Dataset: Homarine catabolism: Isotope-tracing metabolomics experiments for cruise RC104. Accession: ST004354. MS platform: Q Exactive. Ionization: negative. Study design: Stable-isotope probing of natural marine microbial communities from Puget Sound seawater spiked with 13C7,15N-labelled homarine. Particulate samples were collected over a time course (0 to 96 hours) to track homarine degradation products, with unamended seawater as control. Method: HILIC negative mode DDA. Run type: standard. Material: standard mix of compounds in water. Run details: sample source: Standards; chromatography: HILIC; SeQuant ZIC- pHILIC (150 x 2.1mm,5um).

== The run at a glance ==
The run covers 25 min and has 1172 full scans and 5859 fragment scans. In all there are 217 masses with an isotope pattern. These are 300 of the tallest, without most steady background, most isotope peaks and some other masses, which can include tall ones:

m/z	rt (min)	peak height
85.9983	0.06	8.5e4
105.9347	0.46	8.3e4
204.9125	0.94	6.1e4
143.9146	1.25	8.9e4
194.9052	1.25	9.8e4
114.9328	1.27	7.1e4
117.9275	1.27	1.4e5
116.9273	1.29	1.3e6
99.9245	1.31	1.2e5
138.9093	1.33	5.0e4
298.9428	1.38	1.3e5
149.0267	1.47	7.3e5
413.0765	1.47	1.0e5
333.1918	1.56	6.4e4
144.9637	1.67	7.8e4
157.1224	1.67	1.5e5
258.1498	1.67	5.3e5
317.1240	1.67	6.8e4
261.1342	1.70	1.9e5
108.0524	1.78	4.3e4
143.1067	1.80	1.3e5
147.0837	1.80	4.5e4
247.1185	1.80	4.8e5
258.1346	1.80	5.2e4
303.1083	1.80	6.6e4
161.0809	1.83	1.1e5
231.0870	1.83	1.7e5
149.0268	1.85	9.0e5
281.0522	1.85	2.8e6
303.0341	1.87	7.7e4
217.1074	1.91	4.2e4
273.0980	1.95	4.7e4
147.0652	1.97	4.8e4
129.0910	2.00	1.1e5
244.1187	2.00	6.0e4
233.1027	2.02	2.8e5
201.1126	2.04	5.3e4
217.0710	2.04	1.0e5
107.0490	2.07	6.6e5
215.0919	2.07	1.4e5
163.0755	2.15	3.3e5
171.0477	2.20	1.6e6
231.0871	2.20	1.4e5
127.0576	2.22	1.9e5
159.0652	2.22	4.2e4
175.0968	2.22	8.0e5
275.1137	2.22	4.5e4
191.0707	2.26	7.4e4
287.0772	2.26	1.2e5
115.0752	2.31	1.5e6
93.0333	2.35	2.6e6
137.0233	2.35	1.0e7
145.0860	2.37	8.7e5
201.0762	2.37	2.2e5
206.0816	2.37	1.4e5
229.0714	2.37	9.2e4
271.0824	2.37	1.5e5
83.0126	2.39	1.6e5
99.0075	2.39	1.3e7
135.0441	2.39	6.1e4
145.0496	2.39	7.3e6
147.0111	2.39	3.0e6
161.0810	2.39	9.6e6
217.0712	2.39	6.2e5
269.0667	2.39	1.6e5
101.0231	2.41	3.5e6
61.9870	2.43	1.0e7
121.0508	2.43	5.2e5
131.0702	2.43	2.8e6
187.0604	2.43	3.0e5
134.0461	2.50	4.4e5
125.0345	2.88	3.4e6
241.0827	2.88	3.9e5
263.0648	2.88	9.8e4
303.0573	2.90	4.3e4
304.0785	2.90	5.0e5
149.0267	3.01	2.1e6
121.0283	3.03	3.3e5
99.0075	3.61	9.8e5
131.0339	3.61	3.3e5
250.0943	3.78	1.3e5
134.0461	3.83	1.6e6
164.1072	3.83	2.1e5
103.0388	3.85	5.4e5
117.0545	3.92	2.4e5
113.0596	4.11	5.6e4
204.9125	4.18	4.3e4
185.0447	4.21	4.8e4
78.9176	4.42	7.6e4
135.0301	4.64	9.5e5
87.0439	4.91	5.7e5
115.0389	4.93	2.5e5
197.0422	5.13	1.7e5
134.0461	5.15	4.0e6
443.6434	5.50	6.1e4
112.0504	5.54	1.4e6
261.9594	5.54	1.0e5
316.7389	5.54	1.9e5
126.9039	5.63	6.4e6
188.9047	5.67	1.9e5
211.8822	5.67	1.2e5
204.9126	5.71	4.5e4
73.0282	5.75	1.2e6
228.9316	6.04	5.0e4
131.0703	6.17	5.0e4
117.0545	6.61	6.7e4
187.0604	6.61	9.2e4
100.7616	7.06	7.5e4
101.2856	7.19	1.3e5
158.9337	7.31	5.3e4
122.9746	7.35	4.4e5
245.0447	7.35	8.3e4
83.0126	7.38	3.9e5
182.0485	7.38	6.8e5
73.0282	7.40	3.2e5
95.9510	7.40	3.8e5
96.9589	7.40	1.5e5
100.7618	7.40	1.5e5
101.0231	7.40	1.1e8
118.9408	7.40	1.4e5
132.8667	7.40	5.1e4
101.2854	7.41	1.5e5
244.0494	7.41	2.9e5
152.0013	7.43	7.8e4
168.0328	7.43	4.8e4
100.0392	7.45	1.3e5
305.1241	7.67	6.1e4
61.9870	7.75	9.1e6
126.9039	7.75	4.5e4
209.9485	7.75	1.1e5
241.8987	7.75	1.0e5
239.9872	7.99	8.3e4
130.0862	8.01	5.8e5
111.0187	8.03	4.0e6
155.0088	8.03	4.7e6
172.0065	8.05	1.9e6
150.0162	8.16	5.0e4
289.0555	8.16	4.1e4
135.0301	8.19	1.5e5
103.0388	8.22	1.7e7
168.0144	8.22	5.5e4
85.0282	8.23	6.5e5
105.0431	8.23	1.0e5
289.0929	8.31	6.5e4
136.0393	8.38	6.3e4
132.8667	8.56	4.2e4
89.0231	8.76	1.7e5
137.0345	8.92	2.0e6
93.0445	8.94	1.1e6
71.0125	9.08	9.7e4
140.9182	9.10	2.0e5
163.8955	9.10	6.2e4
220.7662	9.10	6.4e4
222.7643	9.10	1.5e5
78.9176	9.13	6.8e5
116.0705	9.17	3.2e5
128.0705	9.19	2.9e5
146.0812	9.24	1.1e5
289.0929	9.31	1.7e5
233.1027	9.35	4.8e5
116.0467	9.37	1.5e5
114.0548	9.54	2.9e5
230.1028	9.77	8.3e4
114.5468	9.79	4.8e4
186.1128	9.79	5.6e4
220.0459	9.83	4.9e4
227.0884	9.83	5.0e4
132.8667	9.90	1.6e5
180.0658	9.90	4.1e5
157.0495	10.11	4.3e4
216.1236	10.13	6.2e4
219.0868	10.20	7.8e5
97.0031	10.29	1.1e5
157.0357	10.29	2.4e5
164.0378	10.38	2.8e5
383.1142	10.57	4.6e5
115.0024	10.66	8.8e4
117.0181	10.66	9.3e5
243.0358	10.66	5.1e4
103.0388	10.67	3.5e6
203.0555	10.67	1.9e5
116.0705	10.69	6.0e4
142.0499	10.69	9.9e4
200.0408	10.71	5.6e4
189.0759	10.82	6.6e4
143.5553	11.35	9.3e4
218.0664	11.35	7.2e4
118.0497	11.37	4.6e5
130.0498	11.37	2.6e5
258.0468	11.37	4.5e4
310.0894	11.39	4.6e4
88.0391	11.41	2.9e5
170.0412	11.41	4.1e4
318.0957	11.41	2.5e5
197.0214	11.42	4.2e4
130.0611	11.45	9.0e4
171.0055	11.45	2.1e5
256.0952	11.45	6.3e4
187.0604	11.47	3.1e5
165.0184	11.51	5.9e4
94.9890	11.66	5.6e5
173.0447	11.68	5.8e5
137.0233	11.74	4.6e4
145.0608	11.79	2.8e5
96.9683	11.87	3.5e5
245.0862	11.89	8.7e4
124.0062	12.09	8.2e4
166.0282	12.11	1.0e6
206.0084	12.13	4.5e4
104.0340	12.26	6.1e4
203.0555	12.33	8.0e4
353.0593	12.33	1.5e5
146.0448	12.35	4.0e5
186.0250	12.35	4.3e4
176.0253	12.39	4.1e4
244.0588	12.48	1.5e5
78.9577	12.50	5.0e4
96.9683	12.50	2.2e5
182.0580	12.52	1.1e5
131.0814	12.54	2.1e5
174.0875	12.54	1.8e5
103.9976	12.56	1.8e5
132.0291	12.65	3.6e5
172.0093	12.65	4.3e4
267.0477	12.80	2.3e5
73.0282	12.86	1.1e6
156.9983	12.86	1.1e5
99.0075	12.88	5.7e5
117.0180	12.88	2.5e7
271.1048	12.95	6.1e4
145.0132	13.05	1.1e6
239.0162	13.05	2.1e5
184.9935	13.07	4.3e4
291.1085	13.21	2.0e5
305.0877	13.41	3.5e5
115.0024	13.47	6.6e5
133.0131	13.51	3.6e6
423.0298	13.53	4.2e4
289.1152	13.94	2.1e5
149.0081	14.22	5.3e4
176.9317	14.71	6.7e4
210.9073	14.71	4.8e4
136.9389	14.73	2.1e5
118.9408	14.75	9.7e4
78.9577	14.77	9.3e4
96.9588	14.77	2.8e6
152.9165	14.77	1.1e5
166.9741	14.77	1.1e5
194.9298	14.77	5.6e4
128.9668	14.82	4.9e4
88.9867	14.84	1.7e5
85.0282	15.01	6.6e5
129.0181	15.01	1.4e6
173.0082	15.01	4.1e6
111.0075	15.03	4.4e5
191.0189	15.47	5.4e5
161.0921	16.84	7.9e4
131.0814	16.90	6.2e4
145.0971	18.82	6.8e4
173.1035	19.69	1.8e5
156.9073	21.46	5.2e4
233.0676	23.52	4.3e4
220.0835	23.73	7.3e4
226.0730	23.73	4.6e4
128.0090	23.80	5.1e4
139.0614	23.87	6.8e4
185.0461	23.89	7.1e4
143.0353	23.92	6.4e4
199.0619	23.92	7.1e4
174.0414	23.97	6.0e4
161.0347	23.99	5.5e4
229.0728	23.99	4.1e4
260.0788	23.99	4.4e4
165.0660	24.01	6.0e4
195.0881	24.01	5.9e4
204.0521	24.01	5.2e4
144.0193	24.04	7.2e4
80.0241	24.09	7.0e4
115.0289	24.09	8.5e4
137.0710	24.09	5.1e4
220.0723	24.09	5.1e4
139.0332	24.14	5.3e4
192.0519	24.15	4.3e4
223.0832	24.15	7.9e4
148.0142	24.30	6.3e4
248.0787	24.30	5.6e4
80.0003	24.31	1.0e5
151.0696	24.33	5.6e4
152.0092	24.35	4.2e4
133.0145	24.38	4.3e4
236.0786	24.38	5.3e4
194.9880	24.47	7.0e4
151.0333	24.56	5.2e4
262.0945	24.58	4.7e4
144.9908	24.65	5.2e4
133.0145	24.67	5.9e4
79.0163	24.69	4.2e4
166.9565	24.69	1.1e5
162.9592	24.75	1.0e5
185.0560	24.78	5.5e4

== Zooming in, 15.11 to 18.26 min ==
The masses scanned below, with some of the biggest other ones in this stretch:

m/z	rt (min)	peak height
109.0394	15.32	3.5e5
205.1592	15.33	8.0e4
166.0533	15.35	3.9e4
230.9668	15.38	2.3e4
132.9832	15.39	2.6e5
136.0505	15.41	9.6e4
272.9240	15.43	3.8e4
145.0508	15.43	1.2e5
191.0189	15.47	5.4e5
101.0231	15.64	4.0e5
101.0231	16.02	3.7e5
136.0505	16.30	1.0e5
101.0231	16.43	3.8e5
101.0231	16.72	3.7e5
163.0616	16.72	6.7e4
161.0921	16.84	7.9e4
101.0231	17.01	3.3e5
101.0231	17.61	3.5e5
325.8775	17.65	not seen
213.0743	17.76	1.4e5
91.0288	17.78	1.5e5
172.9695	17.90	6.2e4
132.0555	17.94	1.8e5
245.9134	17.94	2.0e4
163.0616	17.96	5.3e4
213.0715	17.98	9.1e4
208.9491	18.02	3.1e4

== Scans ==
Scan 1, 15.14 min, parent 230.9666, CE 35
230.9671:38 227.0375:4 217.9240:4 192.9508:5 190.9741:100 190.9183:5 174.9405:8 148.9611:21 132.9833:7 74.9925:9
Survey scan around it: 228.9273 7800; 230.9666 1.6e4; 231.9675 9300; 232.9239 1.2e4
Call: Reads as inorganic or metal-containing ion. Confidence 0.80.

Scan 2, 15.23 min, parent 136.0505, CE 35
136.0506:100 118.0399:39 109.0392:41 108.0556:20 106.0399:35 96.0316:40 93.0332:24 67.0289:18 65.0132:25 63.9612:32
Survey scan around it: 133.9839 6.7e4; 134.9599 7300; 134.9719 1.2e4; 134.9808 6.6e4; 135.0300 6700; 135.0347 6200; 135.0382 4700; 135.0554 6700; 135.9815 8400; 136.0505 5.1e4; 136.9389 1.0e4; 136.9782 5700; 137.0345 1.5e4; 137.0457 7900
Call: C6H6N3O-; most likely C6H7N3O as [M-H]-. No structure assigned. Confidence 0.85.
Fragment ions: 65.0132 C3HN2- (loss of C3H5NO); 67.0289 C3H3N2- (loss of C3H3NO); 96.0316 C4H4N2O-•; 106.0399 C5H4N3- (loss of CH2O); 108.0556 C5H6N3- (loss of CO); 109.0392 C5H5N2O- (loss of HCN); 118.0399 C6H4N3- (loss of H2O); 136.0506 C6H6N3O- (precursor)

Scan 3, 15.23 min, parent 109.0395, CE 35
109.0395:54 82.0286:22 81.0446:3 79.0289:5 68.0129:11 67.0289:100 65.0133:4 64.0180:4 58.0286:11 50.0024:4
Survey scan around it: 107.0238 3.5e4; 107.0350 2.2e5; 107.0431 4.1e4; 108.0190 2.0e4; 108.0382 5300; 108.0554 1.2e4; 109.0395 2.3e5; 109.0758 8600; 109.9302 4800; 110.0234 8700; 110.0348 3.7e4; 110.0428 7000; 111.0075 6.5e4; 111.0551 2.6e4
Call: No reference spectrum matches. Formula: undetermined. Mass differences fit HCN to 82.0286, C2H2O to 67.0289. Fragments with one fitting formula: 82.0286 C4H4NO-, 68.0129 C3H2NO-, 67.0289 C3H3N2-.

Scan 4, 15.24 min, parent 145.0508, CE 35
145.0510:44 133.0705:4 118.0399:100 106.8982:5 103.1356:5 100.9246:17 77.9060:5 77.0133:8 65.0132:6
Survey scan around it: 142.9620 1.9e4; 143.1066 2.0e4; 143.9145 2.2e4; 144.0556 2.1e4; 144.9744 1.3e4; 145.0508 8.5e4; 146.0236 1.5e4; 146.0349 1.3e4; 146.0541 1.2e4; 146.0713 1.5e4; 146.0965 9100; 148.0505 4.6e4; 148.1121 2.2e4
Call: C7H5N4-; most likely C7H6N4 as [M-H]-. No structure assigned. Confidence 0.78.
Fragment ions: 65.0132 C3HN2- (loss of C4H4N2); 77.0133 C4HN2- (loss of C3H4N2); 118.0399 C6H4N3- (loss of HCN); 145.0510 C7H5N4- (precursor)

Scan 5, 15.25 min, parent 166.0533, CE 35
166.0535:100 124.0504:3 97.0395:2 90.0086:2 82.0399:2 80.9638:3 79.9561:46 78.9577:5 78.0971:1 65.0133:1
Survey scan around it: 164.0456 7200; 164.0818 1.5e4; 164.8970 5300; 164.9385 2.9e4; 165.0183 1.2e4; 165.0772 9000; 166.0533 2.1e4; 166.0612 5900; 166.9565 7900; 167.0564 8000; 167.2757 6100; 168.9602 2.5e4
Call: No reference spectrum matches. Formula: undetermined.

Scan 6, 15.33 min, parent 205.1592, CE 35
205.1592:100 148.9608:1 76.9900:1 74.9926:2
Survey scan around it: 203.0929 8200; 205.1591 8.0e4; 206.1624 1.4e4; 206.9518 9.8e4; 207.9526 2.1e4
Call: Tentative composition C14H21O-.

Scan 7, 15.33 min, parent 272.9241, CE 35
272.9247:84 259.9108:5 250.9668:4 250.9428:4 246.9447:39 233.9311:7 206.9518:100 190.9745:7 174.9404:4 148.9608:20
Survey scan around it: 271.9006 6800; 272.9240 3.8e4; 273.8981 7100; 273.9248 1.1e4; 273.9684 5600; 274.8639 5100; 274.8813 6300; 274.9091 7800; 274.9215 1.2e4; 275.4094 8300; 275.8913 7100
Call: Reads as inorganic or metal-containing ion. Confidence 0.80.

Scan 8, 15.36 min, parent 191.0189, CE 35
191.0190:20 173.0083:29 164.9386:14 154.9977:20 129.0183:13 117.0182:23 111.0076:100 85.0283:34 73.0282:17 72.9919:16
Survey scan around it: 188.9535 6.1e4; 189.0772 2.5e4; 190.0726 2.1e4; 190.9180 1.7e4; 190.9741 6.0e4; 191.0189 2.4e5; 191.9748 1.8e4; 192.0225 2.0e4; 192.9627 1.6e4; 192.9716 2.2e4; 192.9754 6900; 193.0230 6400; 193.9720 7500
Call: Level 2: Isocitric acid | C6H8O7 | [M-H]- | O=C(O)CC(C(=O)O)C(O)C(=O)O Regioisomers cannot be ruled out by MS2.
Fragment ions: 72.9919 C2HO3- (loss of C4H6O4); 73.0282 C3H5O2- (loss of C3H2O5); 85.0283 C4H5O2- (loss of C2H2O5); 111.0076 C5H3O3- (loss of CH4O4); 117.0182 C4H5O4- (loss of C2H2O3); 129.0183 C5H5O4- (loss of CH2O3); 173.0083 C6H5O6- (loss of H2O); 191.0190 C6H7O7- (precursor)

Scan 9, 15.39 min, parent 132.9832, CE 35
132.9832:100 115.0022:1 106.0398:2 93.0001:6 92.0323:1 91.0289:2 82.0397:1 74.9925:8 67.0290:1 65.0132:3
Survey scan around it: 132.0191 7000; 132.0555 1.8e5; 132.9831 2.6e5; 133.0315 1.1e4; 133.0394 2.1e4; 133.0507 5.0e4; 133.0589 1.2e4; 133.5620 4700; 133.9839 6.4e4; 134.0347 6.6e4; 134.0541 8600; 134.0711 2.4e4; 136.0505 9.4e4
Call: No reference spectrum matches. Formula: undetermined.

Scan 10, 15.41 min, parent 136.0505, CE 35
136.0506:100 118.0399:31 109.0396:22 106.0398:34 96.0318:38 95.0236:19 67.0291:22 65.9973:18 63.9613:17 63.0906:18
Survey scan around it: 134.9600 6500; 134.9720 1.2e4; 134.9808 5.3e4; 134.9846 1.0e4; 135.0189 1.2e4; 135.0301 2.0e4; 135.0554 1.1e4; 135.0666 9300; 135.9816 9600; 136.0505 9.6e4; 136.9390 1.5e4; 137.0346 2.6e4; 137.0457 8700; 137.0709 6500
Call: Tentative composition C6H6N3O-. This scan alone may not settle the call. Confidence 0.68.
Fragment ions: 65.9973 C3NO- (loss of C3H6N2); 67.0291 C3H3N2- (loss of C3H3NO); 95.0236 C4H3N2O- (loss of C2H3N); 96.0318 C4H4N2O-•; 106.0398 C5H4N3- (loss of CH2O); 109.0396 C5H5N2O- (loss of HCN); 118.0399 C6H4N3- (loss of H2O); 136.0506 C6H6N3O- (precursor)

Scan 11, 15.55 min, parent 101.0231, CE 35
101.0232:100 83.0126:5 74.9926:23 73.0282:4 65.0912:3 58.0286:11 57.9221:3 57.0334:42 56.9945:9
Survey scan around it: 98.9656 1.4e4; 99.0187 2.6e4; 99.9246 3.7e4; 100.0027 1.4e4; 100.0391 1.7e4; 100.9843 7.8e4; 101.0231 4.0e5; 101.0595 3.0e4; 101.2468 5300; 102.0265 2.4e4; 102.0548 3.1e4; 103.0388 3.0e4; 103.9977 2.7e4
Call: The ion is C4H5O3-. Confidence 0.92.
Fragment ions: 57.0334 C3H5O- (loss of CO2); 73.0282 C3H5O2- (loss of CO); 83.0126 C4H3O2- (loss of H2O); 101.0232 C4H5O3- (precursor)

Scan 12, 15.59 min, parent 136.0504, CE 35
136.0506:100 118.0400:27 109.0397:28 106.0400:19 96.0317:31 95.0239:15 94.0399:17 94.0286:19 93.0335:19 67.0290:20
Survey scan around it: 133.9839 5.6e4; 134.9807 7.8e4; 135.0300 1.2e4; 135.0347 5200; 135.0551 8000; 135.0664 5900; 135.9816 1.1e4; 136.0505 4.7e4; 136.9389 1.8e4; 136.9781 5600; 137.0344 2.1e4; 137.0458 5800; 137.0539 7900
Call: The ion is C6H6N3O-. Confidence 0.91.
Fragment ions: 67.0290 C3H3N2- (loss of C3H3NO); 94.0286 C5H4NO- (loss of CH2N2); 94.0399 C4H4N3- (loss of C2H2O); 95.0239 C4H3N2O- (loss of C2H3N); 96.0317 C4H4N2O-•; 106.0400 C5H4N3- (loss of CH2O); 109.0397 C5H5N2O- (loss of HCN); 118.0400 C6H4N3- (loss of H2O); 136.0506 C6H6N3O- (precursor)

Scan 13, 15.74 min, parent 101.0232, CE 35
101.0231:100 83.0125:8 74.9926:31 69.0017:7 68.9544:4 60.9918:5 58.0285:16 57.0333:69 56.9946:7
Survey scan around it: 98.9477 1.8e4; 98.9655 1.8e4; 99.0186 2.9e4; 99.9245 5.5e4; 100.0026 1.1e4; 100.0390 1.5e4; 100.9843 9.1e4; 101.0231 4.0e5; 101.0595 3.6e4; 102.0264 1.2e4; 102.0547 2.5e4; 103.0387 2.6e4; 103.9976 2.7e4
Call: The ion is C4H5O3-. Confidence 0.92.
Fragment ions: 57.0333 C3H5O- (loss of CO2); 60.9918 CHO3- (loss of C3H4); 83.0125 C4H3O2- (loss of H2O); 101.0231 C4H5O3- (precursor)

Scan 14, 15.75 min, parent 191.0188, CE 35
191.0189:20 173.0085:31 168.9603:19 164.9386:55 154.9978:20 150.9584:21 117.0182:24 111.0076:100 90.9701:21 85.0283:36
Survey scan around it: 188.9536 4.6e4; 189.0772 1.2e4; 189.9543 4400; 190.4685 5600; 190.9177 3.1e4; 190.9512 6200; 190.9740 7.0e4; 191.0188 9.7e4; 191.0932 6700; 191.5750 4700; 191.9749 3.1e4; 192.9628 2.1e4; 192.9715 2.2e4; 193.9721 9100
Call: C6H7O7-; most likely C6H8O7 as [M-H]-. No structure assigned. Confidence 1.00.
Fragment ions: 85.0283 C4H5O2- (loss of C2H2O5); 111.0076 C5H3O3- (loss of CH4O4); 117.0182 C4H5O4- (loss of C2H2O3); 173.0085 C6H5O6- (loss of H2O); 191.0189 C6H7O7- (precursor)

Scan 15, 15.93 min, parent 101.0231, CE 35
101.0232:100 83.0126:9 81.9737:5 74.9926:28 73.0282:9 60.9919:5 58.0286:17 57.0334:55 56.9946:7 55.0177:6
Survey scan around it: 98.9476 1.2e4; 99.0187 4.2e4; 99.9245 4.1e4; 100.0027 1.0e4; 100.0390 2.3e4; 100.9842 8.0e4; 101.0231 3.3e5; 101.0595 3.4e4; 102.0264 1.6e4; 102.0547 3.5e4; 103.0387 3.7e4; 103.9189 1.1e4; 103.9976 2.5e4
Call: The ion is C4H5O3-. Confidence 0.92.
Fragment ions: 55.0177 C3H3O- (loss of CH2O2); 57.0334 C3H5O- (loss of CO2); 60.9919 CHO3- (loss of C3H4); 73.0282 C3H5O2- (loss of CO); 83.0126 C4H3O2- (loss of H2O); 101.0232 C4H5O3- (precursor)

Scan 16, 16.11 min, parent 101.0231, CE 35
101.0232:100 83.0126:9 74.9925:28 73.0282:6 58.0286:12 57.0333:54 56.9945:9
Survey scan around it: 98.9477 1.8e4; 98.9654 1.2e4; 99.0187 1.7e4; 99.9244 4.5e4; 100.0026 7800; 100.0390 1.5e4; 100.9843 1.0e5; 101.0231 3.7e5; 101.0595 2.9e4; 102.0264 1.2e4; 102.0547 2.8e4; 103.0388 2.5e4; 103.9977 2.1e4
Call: The ion is C4H5O3-. Confidence 0.92.
Fragment ions: 57.0333 C3H5O- (loss of CO2); 73.0282 C3H5O2- (loss of CO); 83.0126 C4H3O2- (loss of H2O); 101.0232 C4H5O3- (precursor)

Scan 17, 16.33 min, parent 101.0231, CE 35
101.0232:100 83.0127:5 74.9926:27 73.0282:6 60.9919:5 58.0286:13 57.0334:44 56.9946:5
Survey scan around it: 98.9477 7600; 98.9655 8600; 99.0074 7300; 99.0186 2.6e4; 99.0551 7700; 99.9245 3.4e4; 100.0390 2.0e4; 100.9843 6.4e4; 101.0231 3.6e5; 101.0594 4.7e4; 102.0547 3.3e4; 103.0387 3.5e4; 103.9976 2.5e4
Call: The ion is C4H5O3-. Confidence 0.92.
Fragment ions: 57.0334 C3H5O- (loss of CO2); 60.9919 CHO3- (loss of C3H4); 73.0282 C3H5O2- (loss of CO); 83.0127 C4H3O2- (loss of H2O); 101.0232 C4H5O3- (precursor)

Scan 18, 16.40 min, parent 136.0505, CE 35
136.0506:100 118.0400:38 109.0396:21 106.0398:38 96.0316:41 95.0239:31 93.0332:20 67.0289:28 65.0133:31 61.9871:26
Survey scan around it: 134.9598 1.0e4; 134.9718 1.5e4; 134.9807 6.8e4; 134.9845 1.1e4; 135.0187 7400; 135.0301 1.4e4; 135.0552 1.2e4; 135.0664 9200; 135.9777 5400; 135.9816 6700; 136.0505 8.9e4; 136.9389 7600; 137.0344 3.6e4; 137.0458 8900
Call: The ion is C6H6N3O-. Confidence 0.91.
Fragment ions: 65.0133 C3HN2- (loss of C3H5NO); 67.0289 C3H3N2- (loss of C3H3NO); 95.0239 C4H3N2O- (loss of C2H3N); 96.0316 C4H4N2O-•; 106.0398 C5H4N3- (loss of CH2O); 109.0396 C5H5N2O- (loss of HCN); 118.0400 C6H4N3- (loss of H2O); 136.0506 C6H6N3O- (precursor)

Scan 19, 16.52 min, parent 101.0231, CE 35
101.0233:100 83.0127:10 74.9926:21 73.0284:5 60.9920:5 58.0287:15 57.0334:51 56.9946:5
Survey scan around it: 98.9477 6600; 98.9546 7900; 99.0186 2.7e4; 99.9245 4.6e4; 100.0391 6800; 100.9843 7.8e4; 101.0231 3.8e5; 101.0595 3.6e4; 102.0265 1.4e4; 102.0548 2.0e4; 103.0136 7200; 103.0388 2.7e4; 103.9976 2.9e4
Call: The ion is C4H5O3-. Confidence 0.92.
Fragment ions: 57.0334 C3H5O- (loss of CO2); 60.9920 CHO3- (loss of C3H4); 73.0284 C3H5O2- (loss of CO); 83.0127 C4H3O2- (loss of H2O); 101.0233 C4H5O3- (precursor)

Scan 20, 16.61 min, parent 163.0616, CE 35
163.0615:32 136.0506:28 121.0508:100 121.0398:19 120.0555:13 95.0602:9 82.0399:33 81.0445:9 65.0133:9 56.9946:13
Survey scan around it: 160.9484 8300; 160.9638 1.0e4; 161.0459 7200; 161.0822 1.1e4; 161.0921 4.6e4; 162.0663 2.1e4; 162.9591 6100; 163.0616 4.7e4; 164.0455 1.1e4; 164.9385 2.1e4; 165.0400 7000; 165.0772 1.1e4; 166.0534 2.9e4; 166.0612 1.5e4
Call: Tentative composition C7H7N4O-. Another ion of the same compound would help confirm this. Confidence 0.57.
Fragment ions: 65.0133 C3HN2- (loss of C4H6N2O); 81.0445 C4H5N2- (loss of C3H2N2O); 82.0399 C3H4N3- (loss of C4H3NO); 95.0602 C5H7N2- (loss of C2N2O); 120.0555 C6H6N3- (loss of HNCO); 121.0398 C6H5N2O- (loss of CH2N2); 121.0508 C5H5N4- (loss of C2H2O); 136.0506 C6H6N3O- (loss of HCN); 163.0615 C7H7N4O- (precursor)

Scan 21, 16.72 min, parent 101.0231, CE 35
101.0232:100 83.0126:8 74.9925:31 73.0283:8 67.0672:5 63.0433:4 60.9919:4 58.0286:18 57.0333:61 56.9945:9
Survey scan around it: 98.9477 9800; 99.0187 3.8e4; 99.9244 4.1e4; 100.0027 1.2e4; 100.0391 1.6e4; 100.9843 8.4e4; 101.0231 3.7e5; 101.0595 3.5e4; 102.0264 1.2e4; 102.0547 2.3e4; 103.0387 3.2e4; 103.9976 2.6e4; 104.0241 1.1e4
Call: The ion is C4H5O3-. Confidence 0.92.
Fragment ions: 57.0333 C3H5O- (loss of CO2); 60.9919 CHO3- (loss of C3H4); 73.0283 C3H5O2- (loss of CO); 83.0126 C4H3O2- (loss of H2O); 101.0232 C4H5O3- (precursor)

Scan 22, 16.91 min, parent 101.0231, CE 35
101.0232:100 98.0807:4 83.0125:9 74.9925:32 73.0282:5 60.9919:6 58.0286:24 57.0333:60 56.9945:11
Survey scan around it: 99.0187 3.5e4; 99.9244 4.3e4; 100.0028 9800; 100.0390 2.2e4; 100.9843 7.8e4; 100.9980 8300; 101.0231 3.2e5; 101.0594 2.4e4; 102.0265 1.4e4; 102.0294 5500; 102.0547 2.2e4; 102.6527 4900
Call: The ion is C4H5O3-. Confidence 0.92.
Fragment ions: 57.0333 C3H5O- (loss of CO2); 60.9919 CHO3- (loss of C3H4); 73.0282 C3H5O2- (loss of CO); 83.0125 C4H3O2- (loss of H2O); 101.0232 C4H5O3- (precursor)

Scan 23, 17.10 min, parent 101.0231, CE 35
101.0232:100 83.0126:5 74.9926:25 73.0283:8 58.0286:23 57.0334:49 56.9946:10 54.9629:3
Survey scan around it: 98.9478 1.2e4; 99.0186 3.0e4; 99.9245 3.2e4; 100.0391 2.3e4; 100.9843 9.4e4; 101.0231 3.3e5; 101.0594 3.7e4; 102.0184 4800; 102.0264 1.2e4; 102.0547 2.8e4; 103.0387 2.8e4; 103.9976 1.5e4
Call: The ion is C4H5O3-. Confidence 0.92.
Fragment ions: 57.0334 C3H5O- (loss of CO2); 73.0283 C3H5O2- (loss of CO); 83.0126 C4H3O2- (loss of H2O); 101.0232 C4H5O3- (precursor)

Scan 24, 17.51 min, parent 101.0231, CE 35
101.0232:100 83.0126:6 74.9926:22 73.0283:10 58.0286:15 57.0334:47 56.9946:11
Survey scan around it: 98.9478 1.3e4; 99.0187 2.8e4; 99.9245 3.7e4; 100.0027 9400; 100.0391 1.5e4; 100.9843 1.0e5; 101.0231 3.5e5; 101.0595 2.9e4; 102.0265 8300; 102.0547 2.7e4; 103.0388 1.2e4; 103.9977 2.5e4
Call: The ion is C4H5O3-. Confidence 0.92.
Fragment ions: 57.0334 C3H5O- (loss of CO2); 73.0283 C3H5O2- (loss of CO); 83.0126 C4H3O2- (loss of H2O); 101.0232 C4H5O3- (precursor)

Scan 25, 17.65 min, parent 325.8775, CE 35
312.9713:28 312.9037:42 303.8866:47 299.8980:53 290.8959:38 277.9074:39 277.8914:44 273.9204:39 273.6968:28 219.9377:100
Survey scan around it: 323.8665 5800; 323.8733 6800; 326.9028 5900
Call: Reads as inorganic or metal-containing ion. Confidence 0.65.

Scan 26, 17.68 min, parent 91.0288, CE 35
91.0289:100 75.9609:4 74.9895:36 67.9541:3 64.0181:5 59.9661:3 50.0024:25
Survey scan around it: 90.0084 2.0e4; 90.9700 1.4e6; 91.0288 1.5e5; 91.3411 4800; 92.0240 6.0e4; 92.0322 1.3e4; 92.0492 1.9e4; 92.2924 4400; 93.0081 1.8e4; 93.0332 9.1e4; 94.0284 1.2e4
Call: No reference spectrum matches. Formula: undetermined. Fragments with one fitting formula: 64.0181 C4H2N-. The spectrum may be mixed.

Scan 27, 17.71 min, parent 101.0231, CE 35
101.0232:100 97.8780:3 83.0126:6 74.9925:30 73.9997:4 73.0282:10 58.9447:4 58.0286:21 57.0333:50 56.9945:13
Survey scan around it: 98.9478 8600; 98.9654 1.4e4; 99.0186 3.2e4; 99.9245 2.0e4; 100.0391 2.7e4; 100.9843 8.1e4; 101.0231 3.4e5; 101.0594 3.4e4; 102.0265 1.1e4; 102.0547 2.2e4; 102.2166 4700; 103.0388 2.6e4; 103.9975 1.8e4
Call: The ion is C4H5O3-. Confidence 0.92.
Fragment ions: 57.0333 C3H5O- (loss of CO2); 73.0282 C3H5O2- (loss of CO); 83.0126 C4H3O2- (loss of H2O); 101.0232 C4H5O3- (precursor)

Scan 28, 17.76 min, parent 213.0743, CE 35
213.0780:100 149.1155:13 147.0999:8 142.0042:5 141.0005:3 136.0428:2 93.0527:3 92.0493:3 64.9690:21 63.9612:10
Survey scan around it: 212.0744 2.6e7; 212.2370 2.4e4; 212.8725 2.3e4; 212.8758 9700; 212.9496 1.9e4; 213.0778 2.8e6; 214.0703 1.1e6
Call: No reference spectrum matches. Formula: undetermined. Fragments with one fitting formula: 92.0493 C6H6N-. The spectrum may be mixed.

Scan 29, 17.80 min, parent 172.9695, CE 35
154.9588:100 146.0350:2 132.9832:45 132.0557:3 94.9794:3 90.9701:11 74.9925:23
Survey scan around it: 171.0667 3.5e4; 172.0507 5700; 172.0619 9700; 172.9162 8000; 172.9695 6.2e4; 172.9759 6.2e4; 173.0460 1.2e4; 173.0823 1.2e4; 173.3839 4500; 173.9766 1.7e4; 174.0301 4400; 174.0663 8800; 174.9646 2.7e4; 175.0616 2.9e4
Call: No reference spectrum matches. Formula: undetermined. Mass differences fit H2O to 154.9588. The spectrum may be mixed.

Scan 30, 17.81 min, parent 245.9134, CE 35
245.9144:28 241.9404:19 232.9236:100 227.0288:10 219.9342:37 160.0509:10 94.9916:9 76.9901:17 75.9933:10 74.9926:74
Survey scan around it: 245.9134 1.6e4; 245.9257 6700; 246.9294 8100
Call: Reads as inorganic or metal-containing ion. This scan alone may not settle the call. Confidence 0.78.

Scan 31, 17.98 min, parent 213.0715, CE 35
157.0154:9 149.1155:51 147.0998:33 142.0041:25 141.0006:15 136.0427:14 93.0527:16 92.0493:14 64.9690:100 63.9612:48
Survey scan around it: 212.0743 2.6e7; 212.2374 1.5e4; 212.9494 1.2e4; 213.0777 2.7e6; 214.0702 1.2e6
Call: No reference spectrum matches. Formula: undetermined. The spectrum may be mixed.

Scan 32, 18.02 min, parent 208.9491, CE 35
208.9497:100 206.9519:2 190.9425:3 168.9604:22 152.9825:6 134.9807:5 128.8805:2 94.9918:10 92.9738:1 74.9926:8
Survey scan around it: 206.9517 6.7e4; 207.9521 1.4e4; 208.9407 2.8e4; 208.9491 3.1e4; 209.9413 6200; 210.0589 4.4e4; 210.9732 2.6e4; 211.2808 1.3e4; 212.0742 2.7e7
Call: Reads as inorganic or metal-containing ion. Confidence 0.65.

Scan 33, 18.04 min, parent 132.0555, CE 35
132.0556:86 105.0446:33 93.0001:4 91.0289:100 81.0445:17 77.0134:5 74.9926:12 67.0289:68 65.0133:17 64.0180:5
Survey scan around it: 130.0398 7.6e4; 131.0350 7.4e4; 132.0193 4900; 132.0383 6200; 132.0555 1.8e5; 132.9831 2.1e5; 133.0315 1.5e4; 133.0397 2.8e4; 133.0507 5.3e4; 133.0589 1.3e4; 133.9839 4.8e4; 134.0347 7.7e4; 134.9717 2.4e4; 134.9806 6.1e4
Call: Tentative composition C7H6N3-. The call may need more than this one scan. Confidence 0.65.
Fragment ions: 64.0180 C4H2N- (loss of C3H4N2); 65.0133 C3HN2- (loss of C4H5N); 67.0289 C3H3N2- (loss of C4H3N); 77.0134 C4HN2- (loss of C3H5N); 91.0289 C5H3N2- (loss of C2H3N); 105.0446 C6H5N2- (loss of HCN); 132.0556 C7H6N3- (precursor)

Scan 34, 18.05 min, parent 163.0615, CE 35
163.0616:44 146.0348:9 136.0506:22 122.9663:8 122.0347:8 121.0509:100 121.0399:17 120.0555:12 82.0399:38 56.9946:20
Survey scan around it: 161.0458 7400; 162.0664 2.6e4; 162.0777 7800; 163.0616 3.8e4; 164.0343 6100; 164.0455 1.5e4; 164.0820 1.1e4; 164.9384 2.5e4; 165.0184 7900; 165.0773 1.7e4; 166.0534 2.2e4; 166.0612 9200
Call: Tentative composition C7H7N4O-. Another ion of the same compound would help confirm this. Confidence 0.59.
Fragment ions: 82.0399 C3H4N3- (loss of C4H3NO); 120.0555 C6H6N3- (loss of HNCO); 121.0399 C6H5N2O- (loss of CH2N2); 121.0509 C5H5N4- (loss of C2H2O); 122.0347 C5H4N3O- (loss of C2H3N); 136.0506 C6H6N3O- (loss of HCN); 146.0348 C7H4N3O- (loss of NH3); 163.0616 C7H7N4O- (precursor)

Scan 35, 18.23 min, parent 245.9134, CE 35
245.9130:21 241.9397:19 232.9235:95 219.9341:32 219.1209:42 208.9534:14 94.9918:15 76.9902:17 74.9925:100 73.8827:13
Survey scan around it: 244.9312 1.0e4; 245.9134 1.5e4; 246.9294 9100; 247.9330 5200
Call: Reads as inorganic or metal-containing ion. Confidence 0.80.

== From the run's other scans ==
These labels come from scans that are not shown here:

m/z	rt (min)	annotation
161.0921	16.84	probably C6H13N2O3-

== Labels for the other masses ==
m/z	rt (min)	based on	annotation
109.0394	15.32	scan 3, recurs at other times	unassigned (perhaps background, or a peak's tail)
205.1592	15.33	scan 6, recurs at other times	tentatively C14H21O- (perhaps background, or a peak's tail)
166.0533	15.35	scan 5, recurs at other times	unassigned (perhaps background, or a peak's tail)
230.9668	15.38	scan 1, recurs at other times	probably an inorganic or metal-containing ion (perhaps background, or a peak's tail)
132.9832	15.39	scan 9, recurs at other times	unassigned (perhaps background, or a peak's tail)
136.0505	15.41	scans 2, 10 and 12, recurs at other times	probably C6H7N3O [M-H]- (perhaps background, or a peak's tail)
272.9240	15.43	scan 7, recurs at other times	probably an inorganic or metal-containing ion (perhaps background, or a peak's tail)
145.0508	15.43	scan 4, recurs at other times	probably C7H6N4 [M-H]- (perhaps background, or a peak's tail)
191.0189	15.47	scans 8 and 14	putatively Isocitric acid, C6H8O7 [M-H]-
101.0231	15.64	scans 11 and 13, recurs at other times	C4H5O3- (perhaps background, or a peak's tail)
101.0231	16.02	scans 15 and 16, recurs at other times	C4H5O3- (perhaps background, or a peak's tail)
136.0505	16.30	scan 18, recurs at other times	C6H6N3O- (perhaps background, or a peak's tail)
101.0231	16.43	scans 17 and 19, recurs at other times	C4H5O3- (perhaps background, or a peak's tail)
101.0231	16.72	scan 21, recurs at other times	C4H5O3- (perhaps background, or a peak's tail)
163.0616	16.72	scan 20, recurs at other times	tentatively C7H7N4O- (perhaps background, or a peak's tail)
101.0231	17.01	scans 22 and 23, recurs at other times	C4H5O3- (perhaps background, or a peak's tail)
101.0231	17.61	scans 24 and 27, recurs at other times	C4H5O3- (perhaps background, or a peak's tail)
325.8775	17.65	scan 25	probably an inorganic or metal-containing ion (not in the survey scan, so doubtful)
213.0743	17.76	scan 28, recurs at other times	unassigned (perhaps background, or a peak's tail)
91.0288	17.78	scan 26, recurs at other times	unassigned (perhaps background, or a peak's tail)
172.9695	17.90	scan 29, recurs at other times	unassigned (perhaps background, or a peak's tail)
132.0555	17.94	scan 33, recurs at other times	tentatively C7H6N3- (perhaps background, or a peak's tail)
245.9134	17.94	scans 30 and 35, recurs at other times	probably an inorganic or metal-containing ion (perhaps background, or a peak's tail)
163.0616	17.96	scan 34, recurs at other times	tentatively C7H7N4O- (perhaps background, or a peak's tail)
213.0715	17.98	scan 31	unassigned
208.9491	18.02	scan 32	probably an inorganic or metal-containing ion